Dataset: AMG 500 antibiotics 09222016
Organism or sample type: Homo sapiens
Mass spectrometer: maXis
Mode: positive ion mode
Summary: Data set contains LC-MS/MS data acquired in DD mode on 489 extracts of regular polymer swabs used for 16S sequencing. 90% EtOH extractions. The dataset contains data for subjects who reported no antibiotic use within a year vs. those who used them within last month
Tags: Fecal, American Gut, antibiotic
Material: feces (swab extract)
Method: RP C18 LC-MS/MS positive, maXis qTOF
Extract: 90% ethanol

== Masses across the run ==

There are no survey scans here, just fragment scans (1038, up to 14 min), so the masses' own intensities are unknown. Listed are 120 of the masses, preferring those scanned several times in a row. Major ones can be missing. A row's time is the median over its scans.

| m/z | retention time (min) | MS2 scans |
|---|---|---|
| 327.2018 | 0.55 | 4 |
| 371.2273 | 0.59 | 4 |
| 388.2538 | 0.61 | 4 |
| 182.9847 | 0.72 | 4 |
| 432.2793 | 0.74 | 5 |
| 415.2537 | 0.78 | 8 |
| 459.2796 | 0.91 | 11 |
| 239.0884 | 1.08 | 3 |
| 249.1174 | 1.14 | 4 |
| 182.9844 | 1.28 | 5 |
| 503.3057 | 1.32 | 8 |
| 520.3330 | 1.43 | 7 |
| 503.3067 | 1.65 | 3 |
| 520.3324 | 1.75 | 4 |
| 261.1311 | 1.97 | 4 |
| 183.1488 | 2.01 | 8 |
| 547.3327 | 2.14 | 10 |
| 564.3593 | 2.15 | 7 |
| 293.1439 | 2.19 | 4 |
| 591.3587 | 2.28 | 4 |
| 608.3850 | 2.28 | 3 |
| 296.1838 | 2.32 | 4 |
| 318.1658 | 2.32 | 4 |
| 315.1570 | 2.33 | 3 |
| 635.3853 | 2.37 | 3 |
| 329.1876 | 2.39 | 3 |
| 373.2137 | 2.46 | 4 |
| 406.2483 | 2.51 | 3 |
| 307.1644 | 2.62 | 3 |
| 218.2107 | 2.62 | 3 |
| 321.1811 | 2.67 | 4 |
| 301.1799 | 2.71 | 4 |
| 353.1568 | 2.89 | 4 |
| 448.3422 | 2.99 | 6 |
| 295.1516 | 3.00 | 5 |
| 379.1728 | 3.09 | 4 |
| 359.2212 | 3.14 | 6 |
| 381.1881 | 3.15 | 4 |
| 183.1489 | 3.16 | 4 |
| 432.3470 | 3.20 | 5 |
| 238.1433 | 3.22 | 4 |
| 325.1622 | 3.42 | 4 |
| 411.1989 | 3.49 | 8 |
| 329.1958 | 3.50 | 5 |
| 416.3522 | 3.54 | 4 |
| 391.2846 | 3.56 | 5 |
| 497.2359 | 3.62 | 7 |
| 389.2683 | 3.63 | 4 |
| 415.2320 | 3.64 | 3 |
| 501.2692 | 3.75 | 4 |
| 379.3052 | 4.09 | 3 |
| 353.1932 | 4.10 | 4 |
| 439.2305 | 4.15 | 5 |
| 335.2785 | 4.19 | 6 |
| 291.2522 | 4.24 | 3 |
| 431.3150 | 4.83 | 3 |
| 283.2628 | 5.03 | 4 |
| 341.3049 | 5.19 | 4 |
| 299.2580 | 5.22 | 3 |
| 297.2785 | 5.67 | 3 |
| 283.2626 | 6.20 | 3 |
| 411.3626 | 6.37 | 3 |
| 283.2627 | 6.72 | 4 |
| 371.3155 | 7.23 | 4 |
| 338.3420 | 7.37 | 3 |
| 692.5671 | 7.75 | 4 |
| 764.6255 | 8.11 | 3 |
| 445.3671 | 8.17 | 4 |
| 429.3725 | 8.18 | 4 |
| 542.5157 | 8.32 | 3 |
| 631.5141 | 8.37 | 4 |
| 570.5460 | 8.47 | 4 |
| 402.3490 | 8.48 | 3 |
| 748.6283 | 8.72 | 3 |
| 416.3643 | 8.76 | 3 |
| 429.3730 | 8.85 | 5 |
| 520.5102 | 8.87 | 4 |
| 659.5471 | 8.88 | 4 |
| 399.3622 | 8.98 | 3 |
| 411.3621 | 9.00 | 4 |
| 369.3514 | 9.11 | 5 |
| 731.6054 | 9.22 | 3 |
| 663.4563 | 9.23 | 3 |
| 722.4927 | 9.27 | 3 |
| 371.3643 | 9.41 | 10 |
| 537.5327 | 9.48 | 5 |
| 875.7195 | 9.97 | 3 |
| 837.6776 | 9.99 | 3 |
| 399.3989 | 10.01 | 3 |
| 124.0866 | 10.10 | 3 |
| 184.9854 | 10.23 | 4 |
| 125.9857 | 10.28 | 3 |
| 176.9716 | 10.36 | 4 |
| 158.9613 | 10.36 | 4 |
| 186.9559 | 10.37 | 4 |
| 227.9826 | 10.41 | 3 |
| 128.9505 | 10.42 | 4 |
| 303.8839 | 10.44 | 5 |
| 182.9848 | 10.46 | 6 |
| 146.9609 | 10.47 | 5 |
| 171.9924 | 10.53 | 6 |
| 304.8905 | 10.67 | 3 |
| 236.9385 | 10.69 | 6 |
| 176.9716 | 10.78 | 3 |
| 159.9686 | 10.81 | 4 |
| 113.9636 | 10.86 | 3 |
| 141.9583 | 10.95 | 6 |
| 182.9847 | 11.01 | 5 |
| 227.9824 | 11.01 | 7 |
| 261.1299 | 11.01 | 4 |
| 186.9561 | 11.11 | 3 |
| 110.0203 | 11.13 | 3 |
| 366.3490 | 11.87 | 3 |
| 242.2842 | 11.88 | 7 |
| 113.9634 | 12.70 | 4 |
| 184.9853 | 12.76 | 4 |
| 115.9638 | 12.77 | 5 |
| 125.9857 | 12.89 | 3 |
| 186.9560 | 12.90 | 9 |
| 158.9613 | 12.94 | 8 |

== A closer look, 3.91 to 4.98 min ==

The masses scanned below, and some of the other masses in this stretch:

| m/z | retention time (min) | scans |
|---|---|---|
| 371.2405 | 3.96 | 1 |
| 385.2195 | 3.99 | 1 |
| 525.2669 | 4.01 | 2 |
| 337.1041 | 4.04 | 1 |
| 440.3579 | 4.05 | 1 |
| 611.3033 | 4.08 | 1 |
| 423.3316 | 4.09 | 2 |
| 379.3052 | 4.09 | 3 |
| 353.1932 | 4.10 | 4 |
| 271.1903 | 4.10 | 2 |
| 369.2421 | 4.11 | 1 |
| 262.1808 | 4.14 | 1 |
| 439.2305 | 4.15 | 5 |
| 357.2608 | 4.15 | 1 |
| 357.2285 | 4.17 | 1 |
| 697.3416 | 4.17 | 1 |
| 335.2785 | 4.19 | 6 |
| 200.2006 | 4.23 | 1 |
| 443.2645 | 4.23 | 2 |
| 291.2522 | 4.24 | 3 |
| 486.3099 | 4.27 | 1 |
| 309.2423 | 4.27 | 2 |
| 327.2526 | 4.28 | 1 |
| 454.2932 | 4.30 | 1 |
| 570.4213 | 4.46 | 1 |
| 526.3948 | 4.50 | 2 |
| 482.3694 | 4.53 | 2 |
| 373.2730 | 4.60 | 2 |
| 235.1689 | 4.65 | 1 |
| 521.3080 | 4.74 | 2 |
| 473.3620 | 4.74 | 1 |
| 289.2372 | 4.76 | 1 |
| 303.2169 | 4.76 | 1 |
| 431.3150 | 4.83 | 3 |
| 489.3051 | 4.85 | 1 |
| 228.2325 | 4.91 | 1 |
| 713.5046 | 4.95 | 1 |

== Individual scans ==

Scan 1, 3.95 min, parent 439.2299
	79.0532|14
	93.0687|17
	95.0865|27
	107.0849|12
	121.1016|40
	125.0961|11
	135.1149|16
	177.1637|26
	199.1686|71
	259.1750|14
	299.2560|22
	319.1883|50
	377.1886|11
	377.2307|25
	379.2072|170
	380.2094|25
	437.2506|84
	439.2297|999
Likely formula C21H36O8 ([M+Na]+, ion C21H36NaO8+).
Assigned peaks:
  439.2297 C21H36NaO8+ precursor
  379.2072 C19H32NaO6+ (loss of C2H4O2)
  377.2307 C20H34NaO5+ (loss of CH2O3)
  299.2560 C18H35O3+
  199.1686 C12H23O2+
  177.1637 C13H21+
  125.0961 C8H13O+
  121.1016 C9H13+
  107.0849 C8H11+
  95.0865 C7H11+
  93.0687 C7H9+
  79.0532 C6H7+

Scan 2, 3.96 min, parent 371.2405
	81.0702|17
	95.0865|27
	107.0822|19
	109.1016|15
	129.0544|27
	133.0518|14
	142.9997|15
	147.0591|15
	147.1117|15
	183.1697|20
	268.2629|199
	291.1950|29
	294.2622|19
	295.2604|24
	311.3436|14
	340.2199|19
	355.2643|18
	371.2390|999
The ion is C18H36NaO6+. This ion alone may not settle the call.

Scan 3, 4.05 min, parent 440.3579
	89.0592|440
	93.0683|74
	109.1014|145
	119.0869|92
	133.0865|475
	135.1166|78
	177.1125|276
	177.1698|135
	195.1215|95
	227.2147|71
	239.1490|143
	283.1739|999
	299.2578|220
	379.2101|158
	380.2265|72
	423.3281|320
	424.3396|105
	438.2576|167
Likely formula C22H46O7 ([M+NH4]+, ion C22H50NO7+).
Possible structures for C22H46O7 [M+NH4]+ (probability):
  CCCCCCCCCCOCCOCCOCCOCCOCCOCCO: 0.18
  CCCCCCCC(C)COCCOCCOCCOCCOCCOCCO: 0.04
  other: 0.78
Assigned peaks:
  283.1739 C12H27O7+
  239.1490 C10H23O6+
  195.1215 C8H19O5+
  177.1125 C8H17O4+
  135.1166 C10H15+
  133.0865 C6H13O3+
  109.1014 C8H13+
  89.0592 C4H9O2+

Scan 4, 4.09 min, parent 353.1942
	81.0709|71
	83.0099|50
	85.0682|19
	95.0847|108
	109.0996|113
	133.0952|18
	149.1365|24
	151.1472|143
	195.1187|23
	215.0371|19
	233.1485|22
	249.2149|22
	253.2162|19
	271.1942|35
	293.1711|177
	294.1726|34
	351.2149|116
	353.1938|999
Likely formula C17H30O6 ([M+Na]+, ion C17H30NaO6+).
Possible structures for C17H30O6 [M+Na]+ (probability):
  (3,7-diacetyloxy-2,8-dimethylnonan-5-yl) acetate, CC(=O)OC(CC(OC(C)=O)C(C)C)CC(OC(C)=O)C(C)C: 0.11
  2,2-bis(acetyloxymethyl)nonyl acetate, CCCCCCCC(COC(C)=O)(COC(C)=O)COC(C)=O: 0.11
  other: 0.78
Assigned peaks:
  353.1938 C17H30NaO6+ precursor
  293.1711 C15H26NaO4+ (loss of C2H4O2)
  151.1472 C11H19+
  95.0847 C7H11+
  83.0099 C2H4NaO2+
  81.0709 C6H9+

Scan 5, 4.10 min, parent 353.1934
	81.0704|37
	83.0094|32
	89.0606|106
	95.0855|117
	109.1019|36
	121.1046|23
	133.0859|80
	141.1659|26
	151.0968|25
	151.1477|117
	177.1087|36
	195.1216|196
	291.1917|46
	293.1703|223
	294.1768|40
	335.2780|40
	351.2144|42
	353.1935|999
Likely formula C17H30O6 ([M+Na]+, ion C17H30NaO6+).
Possible structures for C17H30O6 [M+Na]+ (probability):
  CCCCCCCCC(OC(C)=O)C(COC(C)=O)OC(C)=O (in silico): 0.05
  2,2-bis(acetyloxymethyl)nonyl acetate, CCCCCCCC(COC(C)=O)(COC(C)=O)COC(C)=O: 0.05
  other: 0.90
Assigned peaks:
  353.1935 C17H30NaO6+ precursor
  293.1703 C15H26NaO4+ (loss of C2H4O2)
  291.1917 C16H28NaO3+ (loss of CH2O3)
  195.1216 C8H19O5+
  151.1477 C11H19+
  151.0968 C6H15O4+
  133.0859 C6H13O3+
  109.1019 C8H13+
  95.0855 C7H11+
  89.0606 C4H9O2+
  83.0094 C2H4NaO2+
  81.0704 C6H9+

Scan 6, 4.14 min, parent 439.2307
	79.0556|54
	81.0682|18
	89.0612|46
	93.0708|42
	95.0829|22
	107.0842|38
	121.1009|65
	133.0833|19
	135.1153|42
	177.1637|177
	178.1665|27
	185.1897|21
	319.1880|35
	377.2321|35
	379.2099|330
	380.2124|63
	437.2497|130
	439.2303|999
Likely formula C21H36O8 ([M+Na]+, ion C21H36NaO8+).
Assigned peaks:
  439.2303 C21H36NaO8+ precursor
  379.2099 C19H32NaO6+ (loss of C2H4O2)
  377.2321 C20H34NaO5+ (loss of CH2O3)
  185.1897 C12H25O+
  177.1637 C13H21+
  121.1009 C9H13+
  93.0708 C7H9+

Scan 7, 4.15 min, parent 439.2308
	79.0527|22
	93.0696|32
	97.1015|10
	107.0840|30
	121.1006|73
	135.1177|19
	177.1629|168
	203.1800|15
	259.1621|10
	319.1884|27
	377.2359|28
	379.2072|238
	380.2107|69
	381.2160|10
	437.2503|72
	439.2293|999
Likely formula C21H36O8 ([M+Na]+, ion C21H36NaO8+).
Assigned peaks:
  439.2293 C21H36NaO8+ precursor
  379.2072 C19H32NaO6+ (loss of C2H4O2)
  203.1800 C15H23+
  177.1629 C13H21+
  135.1177 C10H15+
  121.1006 C9H13+
  97.1015 C7H13+
  93.0696 C7H9+

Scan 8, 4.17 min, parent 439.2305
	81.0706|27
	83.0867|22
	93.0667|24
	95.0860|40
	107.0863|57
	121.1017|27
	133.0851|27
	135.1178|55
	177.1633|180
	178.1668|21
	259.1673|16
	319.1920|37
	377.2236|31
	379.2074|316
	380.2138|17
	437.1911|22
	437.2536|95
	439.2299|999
Likely formula C21H36O8 ([M+Na]+, ion C21H36NaO8+).
Assigned peaks:
  439.2299 C21H36NaO8+ precursor
  379.2074 C19H32NaO6+ (loss of C2H4O2)
  319.1920 C19H27O4+
  259.1673 C15H24NaO2+
  177.1633 C13H21+
  135.1178 C10H15+
  133.0851 C6H13O3+
  121.1017 C9H13+
  107.0863 C8H11+
  95.0860 C7H11+
  81.0706 C6H9+

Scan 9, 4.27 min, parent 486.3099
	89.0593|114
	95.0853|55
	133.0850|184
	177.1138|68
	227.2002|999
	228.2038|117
Low-mass fragments fit 95.0853 C7H11+, 89.0593 C4H9O2+. No formula scored well. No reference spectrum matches.

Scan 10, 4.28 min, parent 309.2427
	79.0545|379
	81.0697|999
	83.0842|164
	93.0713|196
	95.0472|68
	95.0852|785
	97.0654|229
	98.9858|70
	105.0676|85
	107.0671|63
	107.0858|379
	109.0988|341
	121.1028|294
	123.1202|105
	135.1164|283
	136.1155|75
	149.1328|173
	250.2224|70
The ion is C19H33O3+.
Assigned peaks:
  149.1328 C11H17+
  135.1164 C10H15+
  107.0858 C8H11+
  97.0654 C6H9O+
  95.0852 C7H11+
  81.0697 C6H9+
  79.0545 C6H7+

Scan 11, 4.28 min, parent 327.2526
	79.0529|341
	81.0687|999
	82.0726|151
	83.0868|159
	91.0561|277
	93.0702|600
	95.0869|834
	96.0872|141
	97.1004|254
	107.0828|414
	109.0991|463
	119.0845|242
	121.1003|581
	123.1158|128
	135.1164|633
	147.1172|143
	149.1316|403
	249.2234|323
The ion is C19H35O4+. This ion alone may not settle the call.
Assigned peaks:
  149.1316 C11H17+
  147.1172 C11H15+
  135.1164 C10H15+
  123.1158 C9H15+
  121.1003 C9H13+
  119.0845 C9H11+
  97.1004 C7H13+
  93.0702 C7H9+
  81.0687 C6H9+

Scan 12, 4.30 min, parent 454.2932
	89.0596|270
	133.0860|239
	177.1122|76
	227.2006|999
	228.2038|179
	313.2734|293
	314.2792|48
The ion is C21H45NO7P+.
Assigned peaks:
  313.2734 C19H37O3+
  227.2006 C14H27O2+
  177.1122 C8H17O4+
  133.0860 C6H13O3+
  89.0596 C4H9O2+

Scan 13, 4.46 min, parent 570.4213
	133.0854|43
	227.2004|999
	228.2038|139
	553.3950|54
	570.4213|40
Likely CCCCCCCCCCCC(=O)OCCOCCOCCOCCOCCOCCOCCOCCO or a close isomer (C28H56O10, [M+NH4]+).
Assigned peaks:
  570.4213 C28H60NO10+ precursor
  553.3950 C28H57O10+ (loss of NH3)
  227.2004 C14H27O2+
  133.0854 C6H13O3+

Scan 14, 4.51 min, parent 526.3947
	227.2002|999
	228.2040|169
Likely CCCCCCCCCCCC(=O)OCCOCCOCCOCCOCCOCCOCCO or a close isomer (C26H52O9, [M+NH4]+).
Assigned peaks:
  227.2002 C14H27O2+

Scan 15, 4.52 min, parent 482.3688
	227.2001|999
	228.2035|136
Likely CCCCCCCCCCCC(=O)OCCOCCOCCOCCOCCOCCO or a close isomer (C24H48O8, [M+NH4]+).
Assigned peaks:
  227.2001 C14H27O2+

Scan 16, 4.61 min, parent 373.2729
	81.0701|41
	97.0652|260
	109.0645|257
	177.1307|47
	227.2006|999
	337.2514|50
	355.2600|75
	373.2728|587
Best ion formula, uncertain: C24H37O3+. A better scan would help confirm this.
Assigned peaks:
  373.2728 C24H37O3+ precursor
  337.2514 C24H33O+ (loss of 2 H2O)
  227.2006 C14H27O2+
  109.0645 C7H9O+
  97.0652 C6H9O+
  81.0701 C6H9+

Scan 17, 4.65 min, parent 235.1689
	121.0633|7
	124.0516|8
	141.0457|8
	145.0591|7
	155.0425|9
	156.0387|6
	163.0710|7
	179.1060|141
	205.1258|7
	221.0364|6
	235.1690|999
Likely formula C15H22O2 ([M+H]+, ion C15H23O2+).
Possible structures for C15H22O2 [M+H]+ (probability):
  CCc1ccc(C(=O)OC(CC)C(C)C)cc1: 0.20
  other: 0.80
Assigned peaks:
  235.1690 C15H23O2+ precursor
  179.1060 C11H15O2+ (loss of C4H8)

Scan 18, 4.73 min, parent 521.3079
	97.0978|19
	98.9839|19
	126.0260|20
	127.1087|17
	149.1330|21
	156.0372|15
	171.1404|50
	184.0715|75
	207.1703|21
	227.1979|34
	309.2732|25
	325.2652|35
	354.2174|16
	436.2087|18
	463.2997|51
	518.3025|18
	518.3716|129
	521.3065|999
Low-mass fragments fit 149.1330 C11H17+. No formula scored well. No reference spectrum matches.

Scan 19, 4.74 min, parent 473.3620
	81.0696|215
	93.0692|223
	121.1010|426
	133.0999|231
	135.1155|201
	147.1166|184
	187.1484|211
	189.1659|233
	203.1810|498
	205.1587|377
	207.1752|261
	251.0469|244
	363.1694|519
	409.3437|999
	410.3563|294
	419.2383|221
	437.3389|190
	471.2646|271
Likely Maslinic acid, CC1(C)CCC2(C(=O)O)CCC3(C)C(=CCC4C5(C)CC(O)C(O)C(C)(C)C5CCC43C)C2C1 or a close isomer (C30H48O4, [M+H]+). Likely class: Prenol lipids.
Possible structures for C30H48O4 [M+H]+ (probability):
  Maslinic acid, CC1(C)CCC2(C(=O)O)CCC3(C)C(=CCC4C5(C)CC(O)C(O)C(C)(C)C5CCC43C)C2C1: 0.46
  Corosolic acid, CC1CCC2(C(=O)O)CCC3(C)C(=CCC4C5(C)CC(O)C(O)C(C)(C)C5CCC43C)C2C1C: 0.22
  Hederagenin, CC1(C)CCC2(C(=O)O)CCC3(C)C(=CCC4C5(C)CCC(O)C(C)(CO)C5CCC43C)C2C1: 0.08
  alphitolic acid, C=C(C)C1CCC2(C(=O)O)CCC3(C)C(CCC4C5(C)CC(O)C(O)C(C)(C)C5CCC43C)C12: 0.04
  CC1CCC2(C(=O)O)CCC3(C)C(=CCC4C5(C)C(O)C(O)CC(C)(C)C5CCC43C)C2C1C: 0.04
  other: 0.16
Assigned peaks:
  437.3389 C30H45O2+ (loss of 2 H2O)
  410.3563 C29H46O+•
  409.3437 C29H45O+ (loss of CH2O2 + H2O)
  207.1752 C14H23O+
  205.1587 C14H21O+
  187.1484 C14H19+
  147.1166 C11H15+
  121.1010 C9H13+
  93.0692 C7H9+
  81.0696 C6H9+

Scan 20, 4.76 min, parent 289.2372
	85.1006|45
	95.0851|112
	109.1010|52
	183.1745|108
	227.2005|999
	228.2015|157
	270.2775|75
Likely Diethylene glycol monolaurate, CCCCCCCCCCCC(=O)OCCOCCO or a close isomer (C16H32O4, [M+H]+). Likely class: Fatty Acyls.
Assigned peaks:
  227.2005 C14H27O2+ (loss of C2H6O2)
  183.1745 C12H23O+
  109.1010 C8H13+
  95.0851 C7H11+
  85.1006 C6H13+

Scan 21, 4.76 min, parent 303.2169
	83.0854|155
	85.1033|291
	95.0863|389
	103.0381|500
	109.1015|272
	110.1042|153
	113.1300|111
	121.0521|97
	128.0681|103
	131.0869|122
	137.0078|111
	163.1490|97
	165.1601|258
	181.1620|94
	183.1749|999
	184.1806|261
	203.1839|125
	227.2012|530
Likely formula C16H30O5 ([M+H]+, ion C16H31O5+). A better scan would help confirm this.
Assigned peaks:
  227.2012 C14H27O2+ (loss of C2H4O3)
  183.1749 C12H23O+
  163.1490 C12H19+
  109.1015 C8H13+
  103.0381 C4H7O3+
  95.0863 C7H11+
  83.0854 C6H11+

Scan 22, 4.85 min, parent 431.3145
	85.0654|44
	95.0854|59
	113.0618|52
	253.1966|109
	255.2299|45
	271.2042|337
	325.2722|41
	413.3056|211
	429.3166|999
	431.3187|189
The ion is C27H43O4+. A better scan would help confirm this.

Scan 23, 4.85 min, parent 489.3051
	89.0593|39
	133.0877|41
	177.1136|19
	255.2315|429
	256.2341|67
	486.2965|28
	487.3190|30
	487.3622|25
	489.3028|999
Best ion formula, uncertain: C25H45O9+. The call may need more than this one scan.
Assigned peaks:
  489.3028 C25H45O9+ precursor
  255.2315 C16H31O2+
  89.0593 C4H9O2+

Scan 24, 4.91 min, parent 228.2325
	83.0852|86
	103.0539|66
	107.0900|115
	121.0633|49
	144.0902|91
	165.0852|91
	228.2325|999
Best ion formula, uncertain: C14H30NO+. A better scan would help confirm this.

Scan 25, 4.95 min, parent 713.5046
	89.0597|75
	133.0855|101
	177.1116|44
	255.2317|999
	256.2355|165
Likely CCCCCCCCCCCCCC(=O)OCCOCCOCCOCCOCCOCCOCCOCCOCCOCCOCCO or a close isomer (C36H72O13, [M+H]+).
Assigned peaks:
  255.2317 C16H31O2+
  177.1116 C8H17O4+
  133.0855 C6H13O3+
  89.0597 C4H9O2+

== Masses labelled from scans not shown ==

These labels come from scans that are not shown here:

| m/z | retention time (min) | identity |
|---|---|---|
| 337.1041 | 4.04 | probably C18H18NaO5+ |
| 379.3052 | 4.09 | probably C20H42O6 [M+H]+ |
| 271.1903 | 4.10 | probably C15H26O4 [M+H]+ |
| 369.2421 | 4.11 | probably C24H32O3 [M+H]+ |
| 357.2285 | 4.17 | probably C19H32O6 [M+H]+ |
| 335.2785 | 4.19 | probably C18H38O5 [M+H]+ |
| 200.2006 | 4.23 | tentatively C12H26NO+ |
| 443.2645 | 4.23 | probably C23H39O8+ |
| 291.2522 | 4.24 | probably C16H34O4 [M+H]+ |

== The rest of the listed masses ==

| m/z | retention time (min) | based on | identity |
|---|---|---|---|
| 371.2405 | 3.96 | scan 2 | probably C18H36NaO6+ |
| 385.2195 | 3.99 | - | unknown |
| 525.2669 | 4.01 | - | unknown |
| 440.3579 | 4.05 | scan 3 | probably C22H46O7 [M+NH4]+ |
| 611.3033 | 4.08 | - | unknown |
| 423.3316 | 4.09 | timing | probably [M+H]+ of the molecule that gives 440.3579 (C22H46O7) |
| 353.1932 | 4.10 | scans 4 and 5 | probably C17H30O6 [M+Na]+ |
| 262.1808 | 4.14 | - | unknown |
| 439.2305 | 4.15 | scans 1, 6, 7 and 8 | probably C21H36O8 [M+Na]+ |
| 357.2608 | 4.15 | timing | probably [M+Na]+ of the molecule that gives 335.2785 (C18H38O5) |
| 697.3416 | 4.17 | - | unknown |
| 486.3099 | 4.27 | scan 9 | unknown |
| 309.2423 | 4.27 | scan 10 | C19H33O3+ |
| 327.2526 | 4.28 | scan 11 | probably C19H35O4+ |
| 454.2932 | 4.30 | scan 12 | C21H45NO7P+ |
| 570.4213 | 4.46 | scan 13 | likely CCCCCCCCCCCC(=O)OCCOCCOCCOCCOCCOCCOCCOCCO or an isomer, C28H56O10 [M+NH4]+, usually a lab contaminant |
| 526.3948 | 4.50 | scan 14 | likely CCCCCCCCCCCC(=O)OCCOCCOCCOCCOCCOCCOCCO or an isomer, C26H52O9 [M+NH4]+, usually a lab contaminant |
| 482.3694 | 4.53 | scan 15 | likely CCCCCCCCCCCC(=O)OCCOCCOCCOCCOCCOCCO or an isomer, C24H48O8 [M+NH4]+, usually a lab contaminant |
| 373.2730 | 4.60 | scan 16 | tentatively C24H37O3+ |
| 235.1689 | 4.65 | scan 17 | probably C15H22O2 [M+H]+ |
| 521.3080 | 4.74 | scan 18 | unknown |
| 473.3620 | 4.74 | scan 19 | likely Maslinic acid or an isomer, C30H48O4 [M+H]+ |
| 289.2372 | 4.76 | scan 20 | likely Diethylene glycol monolaurate or an isomer, C16H32O4 [M+H]+, usually a lab contaminant |
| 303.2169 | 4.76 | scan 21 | probably C16H30O5 [M+H]+ |
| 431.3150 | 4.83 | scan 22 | probably C27H43O4+ |
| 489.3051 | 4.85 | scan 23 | tentatively C25H45O9+ |
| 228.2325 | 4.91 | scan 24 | tentatively C14H30NO+ |
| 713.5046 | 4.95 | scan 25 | likely CCCCCCCCCCCCCC(=O)OCCOCCOCCOCCOCCOCCOCCOCCOCCOCCOCCO or an isomer, C36H72O13 [M+H]+, usually a lab contaminant |

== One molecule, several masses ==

- At 4.05 min, 2 masses probably come from one molecule, C22H46O7: 440.3579 [M+NH4]+ and 423.3316 [M+H]+.
- At 4.19 min, 2 masses probably come from one molecule, C18H38O5: 335.2785 [M+H]+ and 357.2608 [M+Na]+.